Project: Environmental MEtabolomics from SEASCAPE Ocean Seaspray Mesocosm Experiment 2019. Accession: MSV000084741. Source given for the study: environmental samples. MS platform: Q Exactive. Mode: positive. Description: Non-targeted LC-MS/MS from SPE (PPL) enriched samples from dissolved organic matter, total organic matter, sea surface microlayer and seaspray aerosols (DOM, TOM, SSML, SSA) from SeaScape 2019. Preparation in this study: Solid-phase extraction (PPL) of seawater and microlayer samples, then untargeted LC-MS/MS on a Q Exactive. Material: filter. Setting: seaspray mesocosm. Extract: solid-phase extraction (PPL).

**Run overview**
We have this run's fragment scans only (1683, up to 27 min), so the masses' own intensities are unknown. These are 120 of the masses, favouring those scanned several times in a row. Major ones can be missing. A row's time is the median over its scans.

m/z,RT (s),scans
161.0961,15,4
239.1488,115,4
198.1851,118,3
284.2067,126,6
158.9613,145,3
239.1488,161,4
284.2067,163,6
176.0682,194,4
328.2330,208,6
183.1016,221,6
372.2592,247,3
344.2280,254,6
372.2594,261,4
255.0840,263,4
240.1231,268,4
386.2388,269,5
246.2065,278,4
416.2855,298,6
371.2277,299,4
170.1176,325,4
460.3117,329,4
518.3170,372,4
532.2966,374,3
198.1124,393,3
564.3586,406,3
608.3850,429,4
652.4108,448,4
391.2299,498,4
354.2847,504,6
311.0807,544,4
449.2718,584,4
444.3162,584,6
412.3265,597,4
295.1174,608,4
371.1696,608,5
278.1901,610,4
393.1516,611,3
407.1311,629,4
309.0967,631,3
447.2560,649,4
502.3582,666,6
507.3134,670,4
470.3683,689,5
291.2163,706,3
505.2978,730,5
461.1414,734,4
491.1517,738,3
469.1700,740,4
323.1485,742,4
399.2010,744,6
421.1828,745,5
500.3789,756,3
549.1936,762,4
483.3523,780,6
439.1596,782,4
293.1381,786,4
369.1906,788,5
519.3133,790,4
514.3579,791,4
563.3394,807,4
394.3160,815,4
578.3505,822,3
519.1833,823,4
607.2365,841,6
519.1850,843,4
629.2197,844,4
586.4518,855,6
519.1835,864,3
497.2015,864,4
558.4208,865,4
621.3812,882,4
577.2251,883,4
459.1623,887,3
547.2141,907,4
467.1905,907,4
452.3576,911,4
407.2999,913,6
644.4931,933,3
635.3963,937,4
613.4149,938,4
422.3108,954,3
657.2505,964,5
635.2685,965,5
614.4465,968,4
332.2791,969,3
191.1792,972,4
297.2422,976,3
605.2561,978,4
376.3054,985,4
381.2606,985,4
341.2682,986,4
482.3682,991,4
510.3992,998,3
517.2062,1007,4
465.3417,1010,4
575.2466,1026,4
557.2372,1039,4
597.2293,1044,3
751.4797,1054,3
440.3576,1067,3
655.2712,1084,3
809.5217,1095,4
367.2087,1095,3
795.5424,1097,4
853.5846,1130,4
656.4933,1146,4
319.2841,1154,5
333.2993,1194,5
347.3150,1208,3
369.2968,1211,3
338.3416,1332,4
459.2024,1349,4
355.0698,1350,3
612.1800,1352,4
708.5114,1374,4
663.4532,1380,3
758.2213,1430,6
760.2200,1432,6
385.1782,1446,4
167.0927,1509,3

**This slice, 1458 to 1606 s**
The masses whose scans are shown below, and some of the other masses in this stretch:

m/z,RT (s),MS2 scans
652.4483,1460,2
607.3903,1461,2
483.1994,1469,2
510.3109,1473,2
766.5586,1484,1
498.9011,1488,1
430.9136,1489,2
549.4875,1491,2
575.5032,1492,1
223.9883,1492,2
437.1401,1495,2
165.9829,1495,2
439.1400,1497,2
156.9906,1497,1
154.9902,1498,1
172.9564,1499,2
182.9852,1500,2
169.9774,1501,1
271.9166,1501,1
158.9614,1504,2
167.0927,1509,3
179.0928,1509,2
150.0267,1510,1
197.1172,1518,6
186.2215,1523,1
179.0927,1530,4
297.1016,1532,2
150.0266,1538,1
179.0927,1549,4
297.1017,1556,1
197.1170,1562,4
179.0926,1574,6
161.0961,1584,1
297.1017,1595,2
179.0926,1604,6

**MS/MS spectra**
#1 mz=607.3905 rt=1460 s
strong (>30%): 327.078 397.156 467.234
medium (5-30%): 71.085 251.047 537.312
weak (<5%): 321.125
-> C38H56O4P+; most likely C38H55O4P as [M+H]+. No structure assigned. (p = 0.96). Class: Organic phosphoric acids and derivatives.
Ranked candidates for C38H55O4P [M+H]+: CCC(C)(C)c1ccc(OP(=O)(Oc2ccccc2)Oc2ccc(C(C)(C)CC)cc2C(C)(C)CC)c(C(C)(C)CC)c1 (in silico) (0.11); CCC(C)(C)c1ccc(OP(=O)(Oc2ccc(C(C)(C)CC)cc2)Oc2ccc(C(C)(C)CC)cc2C(C)(C)CC)cc1 (in silico) (0.05); other (0.84)
Assigned peaks: 537.312 C33H46O4P+; 467.234 C28H36O4P+; 397.156 C23H26O4P+; 327.078 C18H16O4P+; 321.125 C17H22O4P+; 251.047 C12H12O4P+; 71.085 C5H11+

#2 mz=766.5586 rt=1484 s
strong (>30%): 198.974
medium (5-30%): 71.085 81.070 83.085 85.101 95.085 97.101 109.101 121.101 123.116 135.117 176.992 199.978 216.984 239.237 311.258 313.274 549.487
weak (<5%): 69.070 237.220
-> By mass alone: 135.117 C10H15+, 123.116 C9H15+, 121.101 C9H13+, 109.101 C8H13+, 97.101 C7H13+, 95.085 C7H11+, 85.101 C6H13+, 83.085 C6H11+, 81.070 C6H9+, 71.085 C5H11+. Formula: undetermined. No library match.

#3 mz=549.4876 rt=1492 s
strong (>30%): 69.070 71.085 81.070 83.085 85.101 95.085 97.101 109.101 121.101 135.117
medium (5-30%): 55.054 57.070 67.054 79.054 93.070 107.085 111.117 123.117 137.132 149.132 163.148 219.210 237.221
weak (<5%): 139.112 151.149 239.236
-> C35H65O4+; most likely C35H66O5 as [M+H-H2O]+. No structure assigned. (p = 0.97). Class: Glycerolipids.
Assigned peaks: 239.236 C16H31O+; 237.221 C16H29O+; 219.210 C16H27+; 163.148 C12H19+; 151.149 C11H19+; 149.132 C11H17+; 139.112 C9H15O+; 137.132 C10H17+; 135.117 C10H15+; 123.117 C9H15+; 121.101 C9H13+; 111.117 C8H15+; 109.101 C8H13+; 107.085 C8H11+; 97.101 C7H13+; 95.085 C7H11+; 93.070 C7H9+; 85.101 C6H13+; 83.085 C6H11+; 81.070 C6H9+; 79.054 C6H7+; 71.085 C5H11+; 69.070 C5H9+; 67.054 C5H7+; 57.070 C4H9+; 55.054 C4H7+

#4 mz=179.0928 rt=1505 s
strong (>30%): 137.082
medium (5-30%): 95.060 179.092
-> Composition C8H11N4O+; not identified further. (p = 1.00).
Assigned peaks: 179.092 precursor; 137.082 C6H9N4+; 95.060 C5H7N2+

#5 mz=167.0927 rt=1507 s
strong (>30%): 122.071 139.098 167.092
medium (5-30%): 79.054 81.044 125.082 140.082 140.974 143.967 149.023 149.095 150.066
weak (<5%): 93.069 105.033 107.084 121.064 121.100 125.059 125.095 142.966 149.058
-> Composition C7H11N4O+; not identified further. (p = 0.93).
Assigned peaks: 167.092 precursor; 150.066 C7H8N3O+; 140.082 C6H10N3O+; 139.098 C6H11N4+; 125.082 C5H9N4+; 122.071 C6H8N3+; 81.044 C4H5N2+

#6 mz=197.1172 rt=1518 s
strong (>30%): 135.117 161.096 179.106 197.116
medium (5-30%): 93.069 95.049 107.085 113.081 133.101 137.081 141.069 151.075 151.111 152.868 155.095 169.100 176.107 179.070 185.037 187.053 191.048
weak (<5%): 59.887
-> Tentative: Loliolide (C11H16O3, [M+H]+), CC1(C)CC(O)CC2(C)OC(=O)C=C12, or a close isomer. (Benzofurans).
Assigned peaks: 197.116 precursor; 179.106 C11H15O2+; 161.096 C11H13O+; 151.111 C10H15O+; 151.075 C9H11O2+; 135.117 C10H15+; 133.101 C10H13+; 107.085 C8H11+; 95.049 C6H7O+; 93.069 C7H9+

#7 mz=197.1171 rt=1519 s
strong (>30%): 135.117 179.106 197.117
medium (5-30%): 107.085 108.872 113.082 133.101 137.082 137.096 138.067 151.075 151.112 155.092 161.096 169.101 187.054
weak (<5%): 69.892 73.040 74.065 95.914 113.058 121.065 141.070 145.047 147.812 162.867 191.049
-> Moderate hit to Loliolide, CC1(C)CC(O)CC2(C)OC(=O)C=C12; C11H16O3 as [M+H]+. The formula is firmer than the structure. Compound class: Organoheterocyclic compounds / Benzofurans.
Assigned peaks: 197.117 precursor; 179.106 C11H15O2+; 161.096 C11H13O+; 151.112 C10H15O+; 151.075 C9H11O2+; 137.096 C9H13O+; 135.117 C10H15+; 133.101 C10H13+; 121.065 C8H9O+; 107.085 C8H11+

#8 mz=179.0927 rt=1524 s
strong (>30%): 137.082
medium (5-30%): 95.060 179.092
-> Composition C8H11N4O+; not identified further. (p = 1.00).
Assigned peaks: 179.092 precursor; 137.082 C6H9N4+; 95.060 C5H7N2+

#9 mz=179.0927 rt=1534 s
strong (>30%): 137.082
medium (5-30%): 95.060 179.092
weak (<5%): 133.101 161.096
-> Composition C8H11N4O+; not identified further. (p = 1.00).
Assigned peaks: 179.092 precursor; 137.082 C6H9N4+; 95.060 C5H7N2+

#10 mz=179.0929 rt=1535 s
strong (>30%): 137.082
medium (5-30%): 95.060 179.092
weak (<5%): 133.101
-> Composition C8H11N4O+; not identified further. (p = 1.00).
Assigned peaks: 179.092 precursor; 137.082 C6H9N4+; 95.060 C5H7N2+

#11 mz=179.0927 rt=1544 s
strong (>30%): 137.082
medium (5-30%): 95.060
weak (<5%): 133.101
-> C8H11N4O+; most likely C8H10N4O as [M+H]+. No structure assigned. (p = 0.90).
Assigned peaks: 137.082 C6H9N4+; 95.060 C5H7N2+

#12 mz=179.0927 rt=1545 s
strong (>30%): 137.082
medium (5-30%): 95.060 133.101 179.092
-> Composition C8H11N4O+; not identified further. (p = 1.00).
Assigned peaks: 179.092 precursor; 137.082 C6H9N4+; 95.060 C5H7N2+

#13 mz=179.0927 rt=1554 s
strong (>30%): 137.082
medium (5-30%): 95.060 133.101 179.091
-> Composition C8H11N4O+; not identified further. (p = 1.00).
Assigned peaks: 179.091 precursor; 137.082 C6H9N4+; 95.060 C5H7N2+

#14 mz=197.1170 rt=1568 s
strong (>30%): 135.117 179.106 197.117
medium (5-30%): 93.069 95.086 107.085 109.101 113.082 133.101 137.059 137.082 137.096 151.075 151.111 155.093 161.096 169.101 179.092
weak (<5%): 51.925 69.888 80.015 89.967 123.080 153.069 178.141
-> Tentative: Loliolide (C11H16O3, [M+H]+), CC1(C)CC(O)CC2(C)OC(=O)C=C12, or a close isomer. Class: Organoheterocyclic compounds / Benzofurans.
Assigned peaks: 197.117 precursor; 179.106 C11H15O2+; 161.096 C11H13O+; 151.111 C10H15O+; 151.075 C9H11O2+; 137.096 C9H13O+; 137.059 C8H9O2+; 135.117 C10H15+; 133.101 C10H13+; 123.080 C8H11O+; 109.101 C8H13+; 107.085 C8H11+; 95.086 C7H11+; 93.069 C7H9+

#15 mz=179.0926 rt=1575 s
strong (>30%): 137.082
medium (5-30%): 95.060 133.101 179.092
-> C8H11N4O+; most likely C8H10N4O as [M+H]+. No structure assigned. (p = 0.90).
Assigned peaks: 179.092 precursor; 137.082 C6H9N4+; 95.060 C5H7N2+

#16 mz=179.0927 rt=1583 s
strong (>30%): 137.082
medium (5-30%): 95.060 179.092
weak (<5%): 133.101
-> Composition C8H11N4O+; not identified further. (p = 1.00).
Assigned peaks: 179.092 precursor; 137.082 C6H9N4+; 95.060 C5H7N2+

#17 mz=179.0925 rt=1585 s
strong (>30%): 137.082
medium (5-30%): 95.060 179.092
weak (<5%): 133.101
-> Composition C8H11N4O+; not identified further. (p = 1.00).
Assigned peaks: 179.092 precursor; 137.082 C6H9N4+; 95.060 C5H7N2+

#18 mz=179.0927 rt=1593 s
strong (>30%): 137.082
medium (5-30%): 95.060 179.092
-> Composition C8H11N4O+; not identified further. (p = 1.00).
Assigned peaks: 179.092 precursor; 137.082 C6H9N4+; 95.060 C5H7N2+

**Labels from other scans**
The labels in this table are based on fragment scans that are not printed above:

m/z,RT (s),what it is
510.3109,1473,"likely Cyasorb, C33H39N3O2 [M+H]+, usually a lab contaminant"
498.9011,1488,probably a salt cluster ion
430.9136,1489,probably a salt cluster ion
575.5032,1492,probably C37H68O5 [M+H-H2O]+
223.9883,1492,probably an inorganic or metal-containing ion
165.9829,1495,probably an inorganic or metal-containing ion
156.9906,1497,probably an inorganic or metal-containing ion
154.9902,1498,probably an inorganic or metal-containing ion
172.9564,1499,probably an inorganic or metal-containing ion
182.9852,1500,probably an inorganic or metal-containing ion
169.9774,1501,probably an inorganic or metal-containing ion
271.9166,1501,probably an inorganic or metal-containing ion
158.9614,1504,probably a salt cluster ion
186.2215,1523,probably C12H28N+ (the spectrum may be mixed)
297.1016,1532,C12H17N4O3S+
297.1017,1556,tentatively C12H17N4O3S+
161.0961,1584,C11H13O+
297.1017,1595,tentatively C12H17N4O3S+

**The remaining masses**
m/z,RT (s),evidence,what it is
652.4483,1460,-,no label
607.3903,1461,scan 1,probably C38H55O4P [M+H]+
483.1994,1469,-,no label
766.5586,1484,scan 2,no label
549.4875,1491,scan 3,probably C35H66O5 [M+H-H2O]+
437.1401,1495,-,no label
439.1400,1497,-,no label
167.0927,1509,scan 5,C7H11N4O+
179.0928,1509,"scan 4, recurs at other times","C8H11N4O+ (perhaps background, or a peak's tail)"
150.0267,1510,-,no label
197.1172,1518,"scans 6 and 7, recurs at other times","tentatively Loliolide or an isomer, C11H16O3 [M+H]+ (perhaps background, or a peak's tail)"
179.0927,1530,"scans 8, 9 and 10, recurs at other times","C8H11N4O+ (perhaps background, or a peak's tail)"
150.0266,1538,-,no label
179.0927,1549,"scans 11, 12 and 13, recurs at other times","probably C8H10N4O [M+H]+ (perhaps background, or a peak's tail)"
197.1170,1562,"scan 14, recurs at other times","tentatively Loliolide or an isomer, C11H16O3 [M+H]+ (perhaps background, or a peak's tail)"
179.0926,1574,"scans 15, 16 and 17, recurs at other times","probably C8H10N4O [M+H]+ (perhaps background, or a peak's tail)"
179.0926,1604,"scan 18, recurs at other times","C8H11N4O+ (perhaps background, or a peak's tail)"